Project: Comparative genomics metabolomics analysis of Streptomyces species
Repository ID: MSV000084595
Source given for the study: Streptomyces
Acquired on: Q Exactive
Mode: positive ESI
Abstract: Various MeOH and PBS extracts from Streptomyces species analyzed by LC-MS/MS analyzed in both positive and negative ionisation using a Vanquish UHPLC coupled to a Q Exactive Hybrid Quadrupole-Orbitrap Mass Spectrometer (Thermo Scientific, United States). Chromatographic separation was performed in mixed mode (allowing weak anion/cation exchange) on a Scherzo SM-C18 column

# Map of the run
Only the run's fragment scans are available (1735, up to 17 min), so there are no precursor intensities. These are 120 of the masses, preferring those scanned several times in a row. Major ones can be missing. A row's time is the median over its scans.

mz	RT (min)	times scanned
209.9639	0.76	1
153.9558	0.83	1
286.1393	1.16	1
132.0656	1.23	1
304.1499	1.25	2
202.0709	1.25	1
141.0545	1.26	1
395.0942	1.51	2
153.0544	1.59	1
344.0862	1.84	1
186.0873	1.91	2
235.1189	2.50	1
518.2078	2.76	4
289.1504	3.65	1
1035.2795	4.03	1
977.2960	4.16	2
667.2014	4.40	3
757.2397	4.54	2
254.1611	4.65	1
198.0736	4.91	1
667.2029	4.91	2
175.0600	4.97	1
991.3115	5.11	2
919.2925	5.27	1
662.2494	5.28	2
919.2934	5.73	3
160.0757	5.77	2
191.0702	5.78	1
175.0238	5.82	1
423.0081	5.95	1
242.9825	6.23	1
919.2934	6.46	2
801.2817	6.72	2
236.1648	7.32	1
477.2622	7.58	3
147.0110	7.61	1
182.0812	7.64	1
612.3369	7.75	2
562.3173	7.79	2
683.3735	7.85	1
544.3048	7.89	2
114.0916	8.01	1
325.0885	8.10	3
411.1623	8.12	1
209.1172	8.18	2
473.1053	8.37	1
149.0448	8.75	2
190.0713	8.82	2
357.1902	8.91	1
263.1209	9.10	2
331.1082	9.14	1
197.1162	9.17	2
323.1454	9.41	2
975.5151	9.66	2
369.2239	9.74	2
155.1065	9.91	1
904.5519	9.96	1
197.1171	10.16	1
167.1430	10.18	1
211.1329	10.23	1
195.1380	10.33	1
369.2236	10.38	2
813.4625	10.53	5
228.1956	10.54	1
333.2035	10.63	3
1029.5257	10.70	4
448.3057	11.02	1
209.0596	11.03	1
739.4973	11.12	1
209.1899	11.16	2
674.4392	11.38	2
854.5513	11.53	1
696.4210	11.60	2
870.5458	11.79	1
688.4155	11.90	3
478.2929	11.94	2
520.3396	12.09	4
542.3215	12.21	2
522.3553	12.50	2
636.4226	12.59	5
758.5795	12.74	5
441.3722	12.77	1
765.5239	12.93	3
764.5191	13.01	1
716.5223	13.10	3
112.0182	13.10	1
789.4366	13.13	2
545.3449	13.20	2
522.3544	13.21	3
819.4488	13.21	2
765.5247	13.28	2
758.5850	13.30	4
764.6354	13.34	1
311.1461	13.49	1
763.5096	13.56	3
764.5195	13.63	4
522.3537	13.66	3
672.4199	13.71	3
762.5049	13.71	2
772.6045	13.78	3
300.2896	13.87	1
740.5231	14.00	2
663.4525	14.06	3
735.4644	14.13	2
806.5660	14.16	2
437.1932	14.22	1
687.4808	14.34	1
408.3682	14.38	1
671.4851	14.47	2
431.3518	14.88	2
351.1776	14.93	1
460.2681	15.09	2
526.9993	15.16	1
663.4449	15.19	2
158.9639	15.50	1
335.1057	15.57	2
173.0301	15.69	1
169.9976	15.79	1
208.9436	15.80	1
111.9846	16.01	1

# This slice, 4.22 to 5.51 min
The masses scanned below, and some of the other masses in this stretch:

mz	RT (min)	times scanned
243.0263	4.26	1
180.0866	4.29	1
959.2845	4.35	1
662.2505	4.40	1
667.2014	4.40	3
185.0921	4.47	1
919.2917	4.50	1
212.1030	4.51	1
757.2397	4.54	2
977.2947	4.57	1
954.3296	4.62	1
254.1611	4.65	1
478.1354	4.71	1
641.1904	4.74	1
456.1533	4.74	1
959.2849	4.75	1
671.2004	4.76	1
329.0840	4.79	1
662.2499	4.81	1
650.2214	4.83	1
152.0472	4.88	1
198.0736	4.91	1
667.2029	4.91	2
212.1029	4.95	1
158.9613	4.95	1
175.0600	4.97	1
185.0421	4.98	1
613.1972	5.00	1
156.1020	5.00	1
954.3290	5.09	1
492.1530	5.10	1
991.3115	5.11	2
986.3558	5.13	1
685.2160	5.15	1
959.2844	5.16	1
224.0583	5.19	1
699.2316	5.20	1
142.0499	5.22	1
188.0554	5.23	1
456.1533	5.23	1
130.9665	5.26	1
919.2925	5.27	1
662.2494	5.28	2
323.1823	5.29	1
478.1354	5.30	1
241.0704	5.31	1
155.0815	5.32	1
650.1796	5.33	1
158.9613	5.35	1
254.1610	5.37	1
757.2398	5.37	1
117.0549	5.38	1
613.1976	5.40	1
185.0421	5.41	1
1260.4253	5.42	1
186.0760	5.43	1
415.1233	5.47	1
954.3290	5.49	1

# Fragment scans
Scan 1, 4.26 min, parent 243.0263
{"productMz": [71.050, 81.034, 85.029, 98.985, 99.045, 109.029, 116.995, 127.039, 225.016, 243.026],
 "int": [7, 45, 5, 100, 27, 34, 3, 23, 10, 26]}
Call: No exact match. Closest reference: 6-phosphogluconic acid, O=C(O)C(O)C(O)C(O)C(O)COP(=O)(O)O ([M+H-H2O]+ 259.0213), shifted by -15.9949 (-O). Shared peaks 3, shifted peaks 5. That gives C6H12O8P+. The link is tentative.
Annotated peaks:
71.050: C4H7O+
81.034: C5H5O+
85.029: C4H5O2+
98.985: H4O4P+
99.045: C5H7O2+
109.029: C6H5O2+
243.026: precursor

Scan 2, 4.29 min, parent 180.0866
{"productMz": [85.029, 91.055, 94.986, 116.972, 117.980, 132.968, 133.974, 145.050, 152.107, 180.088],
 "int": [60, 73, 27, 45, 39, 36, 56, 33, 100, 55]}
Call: Best ion formula, uncertain: C6H14NO5+.

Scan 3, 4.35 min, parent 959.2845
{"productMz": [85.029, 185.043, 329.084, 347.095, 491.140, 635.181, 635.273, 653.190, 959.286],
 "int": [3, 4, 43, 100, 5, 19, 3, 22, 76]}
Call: Likely formula C36H56O28 ([M+Na]+, ion C36H56NaO28+).

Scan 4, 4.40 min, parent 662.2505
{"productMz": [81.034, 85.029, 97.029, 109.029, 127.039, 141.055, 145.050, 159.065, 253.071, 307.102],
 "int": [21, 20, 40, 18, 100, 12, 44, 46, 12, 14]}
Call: Likely formula C25H40O19 ([M+NH4]+, ion C25H44NO19+). Confidence 0.97.
Annotated peaks:
81.034: C5H5O+
85.029: C4H5O2+
97.029: C5H5O2+
109.029: C6H5O2+
127.039: C6H7O3+
141.055: C7H9O3+
145.050: C6H9O4+
159.065: C7H11O4+
253.071: C12H13O6+

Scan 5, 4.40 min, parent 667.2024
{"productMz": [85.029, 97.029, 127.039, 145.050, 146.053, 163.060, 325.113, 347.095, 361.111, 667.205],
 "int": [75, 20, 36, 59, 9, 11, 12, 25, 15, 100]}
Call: Likely formula C25H40O19 ([M+Na]+, ion C25H40NaO19+). Another ion of the same compound would help confirm this. Confidence 0.80.
Annotated peaks:
85.029: C4H5O2+
97.029: C5H5O2+
127.039: C6H7O3+
145.050: C6H9O4+
163.060: C6H11O5+
361.111: C13H22NaO10+
667.205: precursor

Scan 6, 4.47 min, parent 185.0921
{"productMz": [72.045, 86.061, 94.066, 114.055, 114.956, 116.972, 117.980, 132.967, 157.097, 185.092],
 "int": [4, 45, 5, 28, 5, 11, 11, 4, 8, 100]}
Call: Ion formula C8H13N2O3+; adduct and structure open. Confidence 0.98.
Annotated peaks:
72.045: C3H6NO+
86.061: C4H8NO+ loss of C4H5NO2
94.066: C6H8N+ loss of C2H5NO3
114.055: C5H8NO2+ loss of C3H5NO
157.097: C7H13N2O2+ loss of CO
185.092: precursor

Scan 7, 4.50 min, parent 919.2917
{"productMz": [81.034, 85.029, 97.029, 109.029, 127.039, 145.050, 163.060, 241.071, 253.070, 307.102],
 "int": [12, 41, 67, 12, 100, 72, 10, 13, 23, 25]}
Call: Best ion formula, uncertain: C36H55O27+. Confidence 0.65.
Annotated peaks:
81.034: C5H5O+
85.029: C4H5O2+
97.029: C5H5O2+
109.029: C6H5O2+
127.039: C6H7O3+
145.050: C6H9O4+
163.060: C6H11O5+
241.071: C11H13O6+

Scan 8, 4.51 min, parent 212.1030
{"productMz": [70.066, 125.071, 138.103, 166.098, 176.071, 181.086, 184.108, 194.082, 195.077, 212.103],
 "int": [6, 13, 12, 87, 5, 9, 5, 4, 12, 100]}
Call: Ion formula C9H14N3O3+; adduct and structure open. Confidence 1.00. Likely class: Carboxylic acids and derivatives.
Annotated peaks:
70.066: C4H8N+
125.071: C6H9N2O+ loss of C3H5NO2
138.103: C7H12N3+ loss of C2H2O3
166.098: C8H12N3O+ loss of CH2O2
181.086: C8H11N3O2+•
184.108: C8H14N3O2+ loss of CO
195.077: C9H11N2O3+ loss of NH3
212.103: precursor

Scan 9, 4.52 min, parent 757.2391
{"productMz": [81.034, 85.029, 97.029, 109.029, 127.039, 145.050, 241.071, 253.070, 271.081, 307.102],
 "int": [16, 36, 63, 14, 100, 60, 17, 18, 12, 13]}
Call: Best ion formula, uncertain: C30H45O22+. Confidence 0.75.
Ranked candidates for C30H46O23 [M+H-H2O]+:
OCC1OC(OC2C3COC2C(O)C(OC2C(O)C(CO)OC(OC4C5COC4C(O)C(O)O5)C2O)O3)C(O)C(OC2OC3COC(C3O)C2O)C1O: 0.11
not listed: 0.89
Annotated peaks:
81.034: C5H5O+
85.029: C4H5O2+
97.029: C5H5O2+
109.029: C6H5O2+
127.039: C6H7O3+
145.050: C6H9O4+
241.071: C11H13O6+

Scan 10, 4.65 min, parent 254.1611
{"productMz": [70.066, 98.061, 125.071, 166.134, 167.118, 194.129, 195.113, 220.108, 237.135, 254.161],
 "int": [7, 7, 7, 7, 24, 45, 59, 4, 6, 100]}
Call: Tentatively Verpacamide A, NC(N)=NCCCC1NC(=O)C2CCCN2C1=O or a related isomer (C11H19N5O2, [M+H]+). Confidence 0.59. Likely class: Carboxylic acids and derivatives.
Annotated peaks:
70.066: C4H8N+
98.061: C5H8NO+
125.071: C6H9N2O+
166.134: C9H16N3+ loss of C2H4N2O2
167.118: C9H15N2O+ loss of C2H5N3O
194.129: C10H16N3O+ loss of CH4N2O
195.113: C10H15N2O2+ loss of CH5N3
237.135: C11H17N4O2+ loss of NH3
254.161: precursor

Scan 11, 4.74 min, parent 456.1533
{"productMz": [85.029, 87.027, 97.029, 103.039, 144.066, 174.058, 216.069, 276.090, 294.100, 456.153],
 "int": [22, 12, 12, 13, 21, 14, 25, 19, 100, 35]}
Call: Best ion formula, uncertain: C17H30NO11S+. Confidence 0.70.
Annotated peaks:
85.029: C4H5O2+
87.027: C4H7S+
97.029: C5H5O2+
103.039: C4H7O3+
144.066: C6H10NO3+
174.058: C7H12NO2S+
216.069: C9H14NO3S+
276.090: C11H18NO5S+
456.153: precursor

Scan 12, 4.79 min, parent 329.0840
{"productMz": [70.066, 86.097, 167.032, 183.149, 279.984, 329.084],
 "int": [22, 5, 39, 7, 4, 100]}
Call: Precursor loses C6H10O5 to 167.032. Low-mass fragments fit 86.097 C5H12N+, 70.066 C4H8N+.

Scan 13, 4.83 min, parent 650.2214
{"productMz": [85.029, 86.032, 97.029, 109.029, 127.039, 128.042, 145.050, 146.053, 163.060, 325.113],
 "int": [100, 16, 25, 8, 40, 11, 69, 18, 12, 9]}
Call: Low-mass fragments fit 127.039 C6H7O3+, 109.029 C6H5O2+, 97.029 C5H5O2+, 85.029 C4H5O2+.

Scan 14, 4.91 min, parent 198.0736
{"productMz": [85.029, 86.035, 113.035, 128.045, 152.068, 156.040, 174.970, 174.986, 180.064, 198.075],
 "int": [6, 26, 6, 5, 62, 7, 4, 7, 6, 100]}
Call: Ion formula C7H13NNaO4+; adduct and structure open. Another ion of the same compound would help confirm this. Confidence 0.95.
Annotated peaks:
85.029: C4H5O2+
152.068: C6H11NNaO2+ loss of CH2O2
180.064: C7H11NNaO3+ loss of H2O
198.075: precursor

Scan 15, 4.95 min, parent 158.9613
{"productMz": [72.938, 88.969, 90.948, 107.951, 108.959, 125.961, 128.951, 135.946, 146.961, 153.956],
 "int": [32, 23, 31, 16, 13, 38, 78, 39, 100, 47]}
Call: Likely salt cluster ion. Confidence 0.80.

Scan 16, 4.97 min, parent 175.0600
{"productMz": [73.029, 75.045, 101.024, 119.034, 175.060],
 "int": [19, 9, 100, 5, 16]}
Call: Ion formula C7H11O5+; adduct and structure open. Confidence 0.99.
Annotated peaks:
73.029: C3H5O2+
75.045: C3H7O2+
101.024: C4H5O3+ loss of C3H6O2
119.034: C4H7O4+ loss of C3H4O
175.060: precursor

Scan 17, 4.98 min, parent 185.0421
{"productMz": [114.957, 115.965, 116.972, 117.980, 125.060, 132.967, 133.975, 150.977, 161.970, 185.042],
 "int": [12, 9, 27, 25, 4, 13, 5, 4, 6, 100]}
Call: Ion formula C6H10NaO5+; adduct and structure open. Another ion of the same compound would help confirm this.

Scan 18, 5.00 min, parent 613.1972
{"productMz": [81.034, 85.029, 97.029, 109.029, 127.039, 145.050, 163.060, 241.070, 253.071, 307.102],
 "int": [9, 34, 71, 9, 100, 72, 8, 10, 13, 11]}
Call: Best ion formula, uncertain: C24H37O18+. Confidence 0.83.
Annotated peaks:
81.034: C5H5O+
85.029: C4H5O2+
97.029: C5H5O2+
109.029: C6H5O2+
127.039: C6H7O3+
145.050: C6H9O4+
163.060: C6H11O5+
253.071: C12H13O6+

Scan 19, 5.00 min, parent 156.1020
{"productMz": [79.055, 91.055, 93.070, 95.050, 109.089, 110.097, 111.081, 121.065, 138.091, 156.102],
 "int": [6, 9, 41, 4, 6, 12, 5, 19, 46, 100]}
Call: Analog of Metaraminol (CC(N)C(O)c1cccc(O)c1); mass difference -12.0000, -C. (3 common, 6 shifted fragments) That gives C8H13NO2 ([M+H]+). Treat the relationship as a lead only.
Annotated peaks:
79.055: C6H7+ loss of C2H7NO2
91.055: C7H7+
93.070: C7H9+ loss of CH5NO2
95.050: C6H7O+ loss of C2H7NO
121.065: C8H9O+ loss of H2O + NH3
138.091: C8H12NO+ loss of H2O
156.102: precursor

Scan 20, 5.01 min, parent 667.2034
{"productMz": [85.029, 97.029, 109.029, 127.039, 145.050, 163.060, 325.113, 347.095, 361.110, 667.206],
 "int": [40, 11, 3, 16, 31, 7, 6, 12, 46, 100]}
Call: Low-mass fragments fit 127.039 C6H7O3+, 109.029 C6H5O2+, 97.029 C5H5O2+, 85.029 C4H5O2+.

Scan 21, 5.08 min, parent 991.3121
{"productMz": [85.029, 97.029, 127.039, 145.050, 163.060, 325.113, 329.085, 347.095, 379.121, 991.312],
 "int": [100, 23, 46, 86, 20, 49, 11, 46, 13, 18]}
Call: Low-mass fragments fit 127.039 C6H7O3+, 97.029 C5H5O2+, 85.029 C4H5O2+.

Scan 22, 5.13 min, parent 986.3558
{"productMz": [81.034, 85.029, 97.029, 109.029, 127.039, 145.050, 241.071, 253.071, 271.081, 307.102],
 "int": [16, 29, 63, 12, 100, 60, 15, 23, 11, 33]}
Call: Low-mass fragments fit 127.039 C6H7O3+, 109.029 C6H5O2+, 97.029 C5H5O2+, 85.029 C4H5O2+, 81.034 C5H5O+.

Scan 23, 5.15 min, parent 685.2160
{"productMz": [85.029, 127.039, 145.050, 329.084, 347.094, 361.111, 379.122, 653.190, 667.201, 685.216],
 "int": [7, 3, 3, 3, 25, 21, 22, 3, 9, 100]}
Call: Likely formula C25H42O20 ([M+Na]+, ion C25H42NaO20+). Confidence 0.87.
Annotated peaks:
85.029: C4H5O2+
127.039: C6H7O3+
145.050: C6H9O4+
361.111: C13H22NaO10+
379.122: C13H24NaO11+
653.190: C24H38NaO19+ loss of CH4O
685.216: precursor

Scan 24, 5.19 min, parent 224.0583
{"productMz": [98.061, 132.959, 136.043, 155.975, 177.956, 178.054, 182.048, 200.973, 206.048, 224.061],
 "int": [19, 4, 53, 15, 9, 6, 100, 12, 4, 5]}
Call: Tentatively N-acetyl-methionine sulfone, CC(=O)NC(CCS(C)(=O)=O)C(=O)O or a related isomer (C7H13NO5S, [M+H]+). Confidence 0.51. Likely class: Carboxylic acids and derivatives.
Ranked candidates for C7H13NO5S [M+H]+:
N-acetyl-methionine sulfone, CC(=O)NC(CCS(C)(=O)=O)C(=O)O: 0.40
not listed: 0.60
Annotated peaks:
98.061: C5H8NO+
136.043: C4H10NO2S+ loss of C3H4O3
178.054: C6H12NO3S+ loss of CH2O2
182.048: C5H12NO4S+ loss of C2H2O
224.061: precursor

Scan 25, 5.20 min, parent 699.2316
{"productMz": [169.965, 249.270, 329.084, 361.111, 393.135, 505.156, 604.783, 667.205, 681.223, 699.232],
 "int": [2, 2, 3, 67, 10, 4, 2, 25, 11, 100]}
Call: Best ion formula, uncertain: C26H44NaO20+. Confidence 0.80.
Annotated peaks:
361.111: C13H22NaO10+
681.223: C26H42NaO19+ loss of H2O
699.232: precursor

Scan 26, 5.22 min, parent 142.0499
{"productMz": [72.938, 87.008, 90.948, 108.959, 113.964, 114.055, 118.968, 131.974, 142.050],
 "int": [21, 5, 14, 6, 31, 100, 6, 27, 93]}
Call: Best ion formula, uncertain: C6H8NO3+. Confidence 0.66.
Annotated peaks:
87.008: C3H3O3+ loss of C3H5N
114.055: C5H8NO2+ loss of CO
142.050: precursor

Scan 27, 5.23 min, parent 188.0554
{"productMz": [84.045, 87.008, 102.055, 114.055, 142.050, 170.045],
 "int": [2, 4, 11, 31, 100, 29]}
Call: Ion formula C7H10NO5+; adduct and structure open. Confidence 0.99. Likely class: Carboxylic acids and derivatives.
Ranked candidates for C7H9NO5 [M+H]+:
Macpca, O=C(O)CC(=O)NC1(C(=O)O)CC1: 0.11
not listed: 0.89
Annotated peaks:
102.055: C4H8NO2+ loss of C3H2O3
114.055: C5H8NO2+ loss of C2H2O3
142.050: C6H8NO3+ loss of CH2O2
170.045: C7H8NO4+ loss of H2O

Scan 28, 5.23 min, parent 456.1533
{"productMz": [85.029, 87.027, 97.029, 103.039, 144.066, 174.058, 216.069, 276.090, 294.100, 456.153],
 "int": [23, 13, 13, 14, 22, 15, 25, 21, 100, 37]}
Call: Best ion formula, uncertain: C17H30NO11S+. Confidence 0.70.
Annotated peaks:
85.029: C4H5O2+
87.027: C4H7S+
97.029: C5H5O2+
103.039: C4H7O3+
144.066: C6H10NO3+
174.058: C7H12NO2S+
216.069: C9H14NO3S+
276.090: C11H18NO5S+
456.153: precursor

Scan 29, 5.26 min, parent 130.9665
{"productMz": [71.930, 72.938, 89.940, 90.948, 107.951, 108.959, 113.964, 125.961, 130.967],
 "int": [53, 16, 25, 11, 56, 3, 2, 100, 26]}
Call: Likely inorganic or metal-containing ion. Confidence 0.80.

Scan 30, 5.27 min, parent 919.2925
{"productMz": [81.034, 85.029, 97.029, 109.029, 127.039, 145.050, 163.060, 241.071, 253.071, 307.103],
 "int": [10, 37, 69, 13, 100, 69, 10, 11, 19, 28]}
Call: Best ion formula, uncertain: C36H55O27+. Confidence 0.65.
Annotated peaks:
81.034: C5H5O+
85.029: C4H5O2+
97.029: C5H5O2+
109.029: C6H5O2+
127.039: C6H7O3+
145.050: C6H9O4+
163.060: C6H11O5+
241.071: C11H13O6+
253.071: C12H13O6+
307.103: C12H19O9+

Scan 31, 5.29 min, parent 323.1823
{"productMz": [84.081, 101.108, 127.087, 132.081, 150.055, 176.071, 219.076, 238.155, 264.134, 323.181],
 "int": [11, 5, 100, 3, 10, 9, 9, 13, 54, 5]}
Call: Best ion formula, uncertain: C14H23N6O3+. Confidence 0.58.
Annotated peaks:
84.081: C5H10N+
101.108: C5H13N2+
127.087: C6H11N2O+
150.055: C8H8NO2+
176.071: C10H10NO2+
219.076: C11H11N2O3+
238.155: C10H18N6O+•
264.134: C13H18N3O3+ loss of CH5N3
323.181: precursor

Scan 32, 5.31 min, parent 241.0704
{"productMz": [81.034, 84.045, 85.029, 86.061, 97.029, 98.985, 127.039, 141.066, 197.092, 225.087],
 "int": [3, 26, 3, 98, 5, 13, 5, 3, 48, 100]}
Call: Ion formula C11H13O6+; adduct and structure open. A better scan would help confirm this. Much of the strong signal is not assigned to this ion.

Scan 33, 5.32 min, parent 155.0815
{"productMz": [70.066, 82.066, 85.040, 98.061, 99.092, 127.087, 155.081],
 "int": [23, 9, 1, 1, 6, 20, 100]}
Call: Cyclo-prolylglycine, O=C1NCC(=O)N2CCCC12 or a close isomer (C7H10N2O2, [M+H]+). Confidence 0.92. Likely class: Carboxylic acids and derivatives.
Annotated peaks:
70.066: C4H8N+ loss of C3H3NO2
82.066: C5H8N+ loss of C2H3NO2
85.040: C3H5N2O+ loss of C4H6O
98.061: C5H8NO+ loss of C2H3NO
99.092: C5H11N2+ loss of C2O2
127.087: C6H11N2O+ loss of CO
155.081: precursor

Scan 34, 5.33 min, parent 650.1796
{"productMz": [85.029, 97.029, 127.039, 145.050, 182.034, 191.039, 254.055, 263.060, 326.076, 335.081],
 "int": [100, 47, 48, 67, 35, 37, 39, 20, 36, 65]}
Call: Precursor loses C12H20O10 to 326.076. Low-mass fragments fit 127.039 C6H7O3+, 97.029 C5H5O2+, 85.029 C4H5O2+.

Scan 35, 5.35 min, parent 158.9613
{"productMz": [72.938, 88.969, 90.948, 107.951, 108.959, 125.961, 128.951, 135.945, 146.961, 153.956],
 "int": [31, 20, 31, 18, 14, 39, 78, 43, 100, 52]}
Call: Likely salt cluster ion. Confidence 0.80.

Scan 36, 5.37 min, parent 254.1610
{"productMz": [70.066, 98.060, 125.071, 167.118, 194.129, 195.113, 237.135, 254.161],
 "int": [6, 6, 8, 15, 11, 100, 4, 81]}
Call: Tentatively Verpacamide A, NC(N)=NCCCC1NC(=O)C2CCCN2C1=O or a related isomer (C11H19N5O2, [M+H]+). Confidence 0.60. Likely class: Carboxylic acids and derivatives.
Annotated peaks:
70.066: C4H8N+
98.060: C5H8NO+
125.071: C6H9N2O+
167.118: C9H15N2O+ loss of C2H5N3O
194.129: C10H16N3O+ loss of CH4N2O
195.113: C10H15N2O2+ loss of CH5N3
237.135: C11H17N4O2+ loss of NH3
254.161: precursor

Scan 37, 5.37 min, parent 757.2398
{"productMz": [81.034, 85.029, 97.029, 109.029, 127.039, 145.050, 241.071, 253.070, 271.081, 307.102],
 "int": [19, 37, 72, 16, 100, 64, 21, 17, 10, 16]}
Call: Best ion formula, uncertain: C30H45O22+. Confidence 0.75.
Ranked candidates for C30H46O23 [M+H-H2O]+:
OCC1OC(OC2C3COC2C(O)C(OC2C(O)C(CO)OC(OC4C5COC4C(O)C(O)O5)C2O)O3)C(O)C(OC2OC3COC(C3O)C2O)C1O: 0.11
not listed: 0.89
Annotated peaks:
81.034: C5H5O+
85.029: C4H5O2+
97.029: C5H5O2+
109.029: C6H5O2+
127.039: C6H7O3+
145.050: C6H9O4+
241.071: C11H13O6+

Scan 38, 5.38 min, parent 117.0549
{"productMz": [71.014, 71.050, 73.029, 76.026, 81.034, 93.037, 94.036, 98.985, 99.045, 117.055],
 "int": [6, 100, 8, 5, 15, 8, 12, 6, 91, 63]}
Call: Ion formula C5H9O3+; adduct and structure open. May be an in-source fragment. Confidence 0.99.
Annotated peaks:
71.014: C3H3O2+ loss of C2H6O
71.050: C4H7O+ loss of CH2O2
73.029: C3H5O2+ loss of C2H4O
81.034: C5H5O+ loss of 2 H2O
99.045: C5H7O2+ loss of H2O
117.055: precursor

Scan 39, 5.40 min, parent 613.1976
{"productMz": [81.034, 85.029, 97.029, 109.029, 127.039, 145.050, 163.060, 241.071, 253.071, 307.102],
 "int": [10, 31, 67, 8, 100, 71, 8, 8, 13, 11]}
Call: Best ion formula, uncertain: C24H37O18+. Confidence 0.83.
Annotated peaks:
81.034: C5H5O+
85.029: C4H5O2+
97.029: C5H5O2+
109.029: C6H5O2+
127.039: C6H7O3+
145.050: C6H9O4+
163.060: C6H11O5+
241.071: C11H13O6+
253.071: C12H13O6+

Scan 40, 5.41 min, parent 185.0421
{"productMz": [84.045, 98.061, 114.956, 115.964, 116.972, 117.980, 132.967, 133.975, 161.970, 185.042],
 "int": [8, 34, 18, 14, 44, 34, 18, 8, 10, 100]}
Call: Best ion formula, uncertain: C6H10NaO5+. Another ion of the same compound would help confirm this. Much of the strong signal is not assigned to this ion.

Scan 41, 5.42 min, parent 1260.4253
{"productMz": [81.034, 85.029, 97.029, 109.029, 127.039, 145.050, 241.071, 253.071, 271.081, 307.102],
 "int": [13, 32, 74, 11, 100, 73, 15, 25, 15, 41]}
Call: Low-mass fragments fit 127.039 C6H7O3+, 109.029 C6H5O2+, 97.029 C5H5O2+, 85.029 C4H5O2+, 81.034 C5H5O+.

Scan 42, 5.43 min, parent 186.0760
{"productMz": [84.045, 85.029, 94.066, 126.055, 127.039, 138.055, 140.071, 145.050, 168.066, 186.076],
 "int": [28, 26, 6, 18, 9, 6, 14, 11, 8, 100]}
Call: C8H12NO4+ fits the precursor's mass; [M+H]+ of C8H11NO4. Structure not assigned.
Annotated peaks:
84.045: C4H6NO+
85.029: C4H5O2+
94.066: C6H8N+ loss of C2H4O4
126.055: C6H8NO2+ loss of C2H4O2
127.039: C6H7O3+ loss of C2H5NO
138.055: C7H8NO2+ loss of CH4O2
140.071: C7H10NO2+ loss of CH2O2
145.050: C6H9O4+ loss of C2H3N
168.066: C8H10NO3+ loss of H2O
186.076: precursor

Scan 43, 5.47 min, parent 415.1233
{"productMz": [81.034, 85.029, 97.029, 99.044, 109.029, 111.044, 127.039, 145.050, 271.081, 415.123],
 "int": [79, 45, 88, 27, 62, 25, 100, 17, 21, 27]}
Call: Best ion formula, uncertain: C18H23O11+. Confidence 0.69.
Annotated peaks:
81.034: C5H5O+
85.029: C4H5O2+
97.029: C5H5O2+
99.044: C5H7O2+
109.029: C6H5O2+
111.044: C6H7O2+
127.039: C6H7O3+
145.050: C6H9O4+
271.081: C12H15O7+
415.123: precursor

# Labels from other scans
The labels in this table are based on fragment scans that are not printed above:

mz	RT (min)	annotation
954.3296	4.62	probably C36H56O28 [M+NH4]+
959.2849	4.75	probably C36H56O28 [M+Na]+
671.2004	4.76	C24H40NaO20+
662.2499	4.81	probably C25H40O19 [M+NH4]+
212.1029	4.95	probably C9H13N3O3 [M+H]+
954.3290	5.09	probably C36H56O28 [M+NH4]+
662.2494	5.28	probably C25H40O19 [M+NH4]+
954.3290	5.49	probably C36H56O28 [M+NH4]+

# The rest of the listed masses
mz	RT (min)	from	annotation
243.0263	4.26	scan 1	C6H12O8P+
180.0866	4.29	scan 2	tentatively C6H14NO5+
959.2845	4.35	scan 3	probably C36H56O28 [M+Na]+
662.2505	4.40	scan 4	probably C25H40O19 [M+NH4]+
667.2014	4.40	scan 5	probably C25H40O19 [M+Na]+
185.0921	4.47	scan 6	C8H13N2O3+
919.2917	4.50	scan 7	tentatively C36H55O27+
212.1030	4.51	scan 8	C9H14N3O3+
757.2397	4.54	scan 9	tentatively C30H45O22+
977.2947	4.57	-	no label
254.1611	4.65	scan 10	tentatively Verpacamide A or an isomer, C11H19N5O2 [M+H]+
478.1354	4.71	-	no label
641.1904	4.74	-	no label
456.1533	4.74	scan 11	tentatively C17H30NO11S+
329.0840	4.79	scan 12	no label
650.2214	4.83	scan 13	no label
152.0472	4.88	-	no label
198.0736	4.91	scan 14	probably C7H13NNaO4+
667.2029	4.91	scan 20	no label
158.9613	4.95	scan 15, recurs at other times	probably a salt cluster ion (perhaps background, or a peak's tail)
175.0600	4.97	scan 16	C7H11O5+
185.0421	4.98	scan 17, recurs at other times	probably C6H10NaO5+ (perhaps background, or a peak's tail)
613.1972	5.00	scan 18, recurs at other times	tentatively C24H37O18+ (perhaps background, or a peak's tail)
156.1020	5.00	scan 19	probably C8H13NO2 [M+H]+
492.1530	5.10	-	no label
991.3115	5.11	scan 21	no label
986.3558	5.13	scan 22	no label
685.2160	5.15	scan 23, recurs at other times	probably C25H42O20 [M+Na]+ (perhaps background, or a peak's tail)
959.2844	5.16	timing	probably [M+Na]+ of the molecule that gives 954.3290 (C36H56O28)
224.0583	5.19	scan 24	tentatively N-acetyl-methionine sulfone or an isomer, C7H13NO5S [M+H]+
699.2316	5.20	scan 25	tentatively C26H44NaO20+
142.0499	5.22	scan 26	tentatively C6H8NO3+
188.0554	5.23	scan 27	C7H10NO5+
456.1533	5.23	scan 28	tentatively C17H30NO11S+
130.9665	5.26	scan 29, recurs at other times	probably an inorganic or metal-containing ion (perhaps background, or a peak's tail)
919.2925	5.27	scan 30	tentatively C36H55O27+
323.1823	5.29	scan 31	tentatively C14H23N6O3+
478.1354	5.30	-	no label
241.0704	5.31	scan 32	probably C11H13O6+ (the spectrum may be mixed)
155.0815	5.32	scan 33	Cyclo-prolylglycine or an isomer, C7H10N2O2 [M+H]+
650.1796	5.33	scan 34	no label
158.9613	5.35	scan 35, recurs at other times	probably a salt cluster ion (perhaps background, or a peak's tail)
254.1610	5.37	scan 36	tentatively Verpacamide A or an isomer, C11H19N5O2 [M+H]+
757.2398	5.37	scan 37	tentatively C30H45O22+
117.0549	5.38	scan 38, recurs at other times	C5H9O3+ (perhaps background, or a peak's tail)
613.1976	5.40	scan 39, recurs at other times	tentatively C24H37O18+ (perhaps background, or a peak's tail)
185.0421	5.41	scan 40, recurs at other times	tentatively C6H10NaO5+ (the spectrum may be mixed) (perhaps background, or a peak's tail)
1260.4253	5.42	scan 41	no label
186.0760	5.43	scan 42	probably C8H11NO4 [M+H]+
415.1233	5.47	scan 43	tentatively C18H23O11+

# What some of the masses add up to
- At 5.09 min, 2 masses probably come from one molecule, C36H56O28: 954.3290 [M+NH4]+ and 959.2844 [M+Na]+.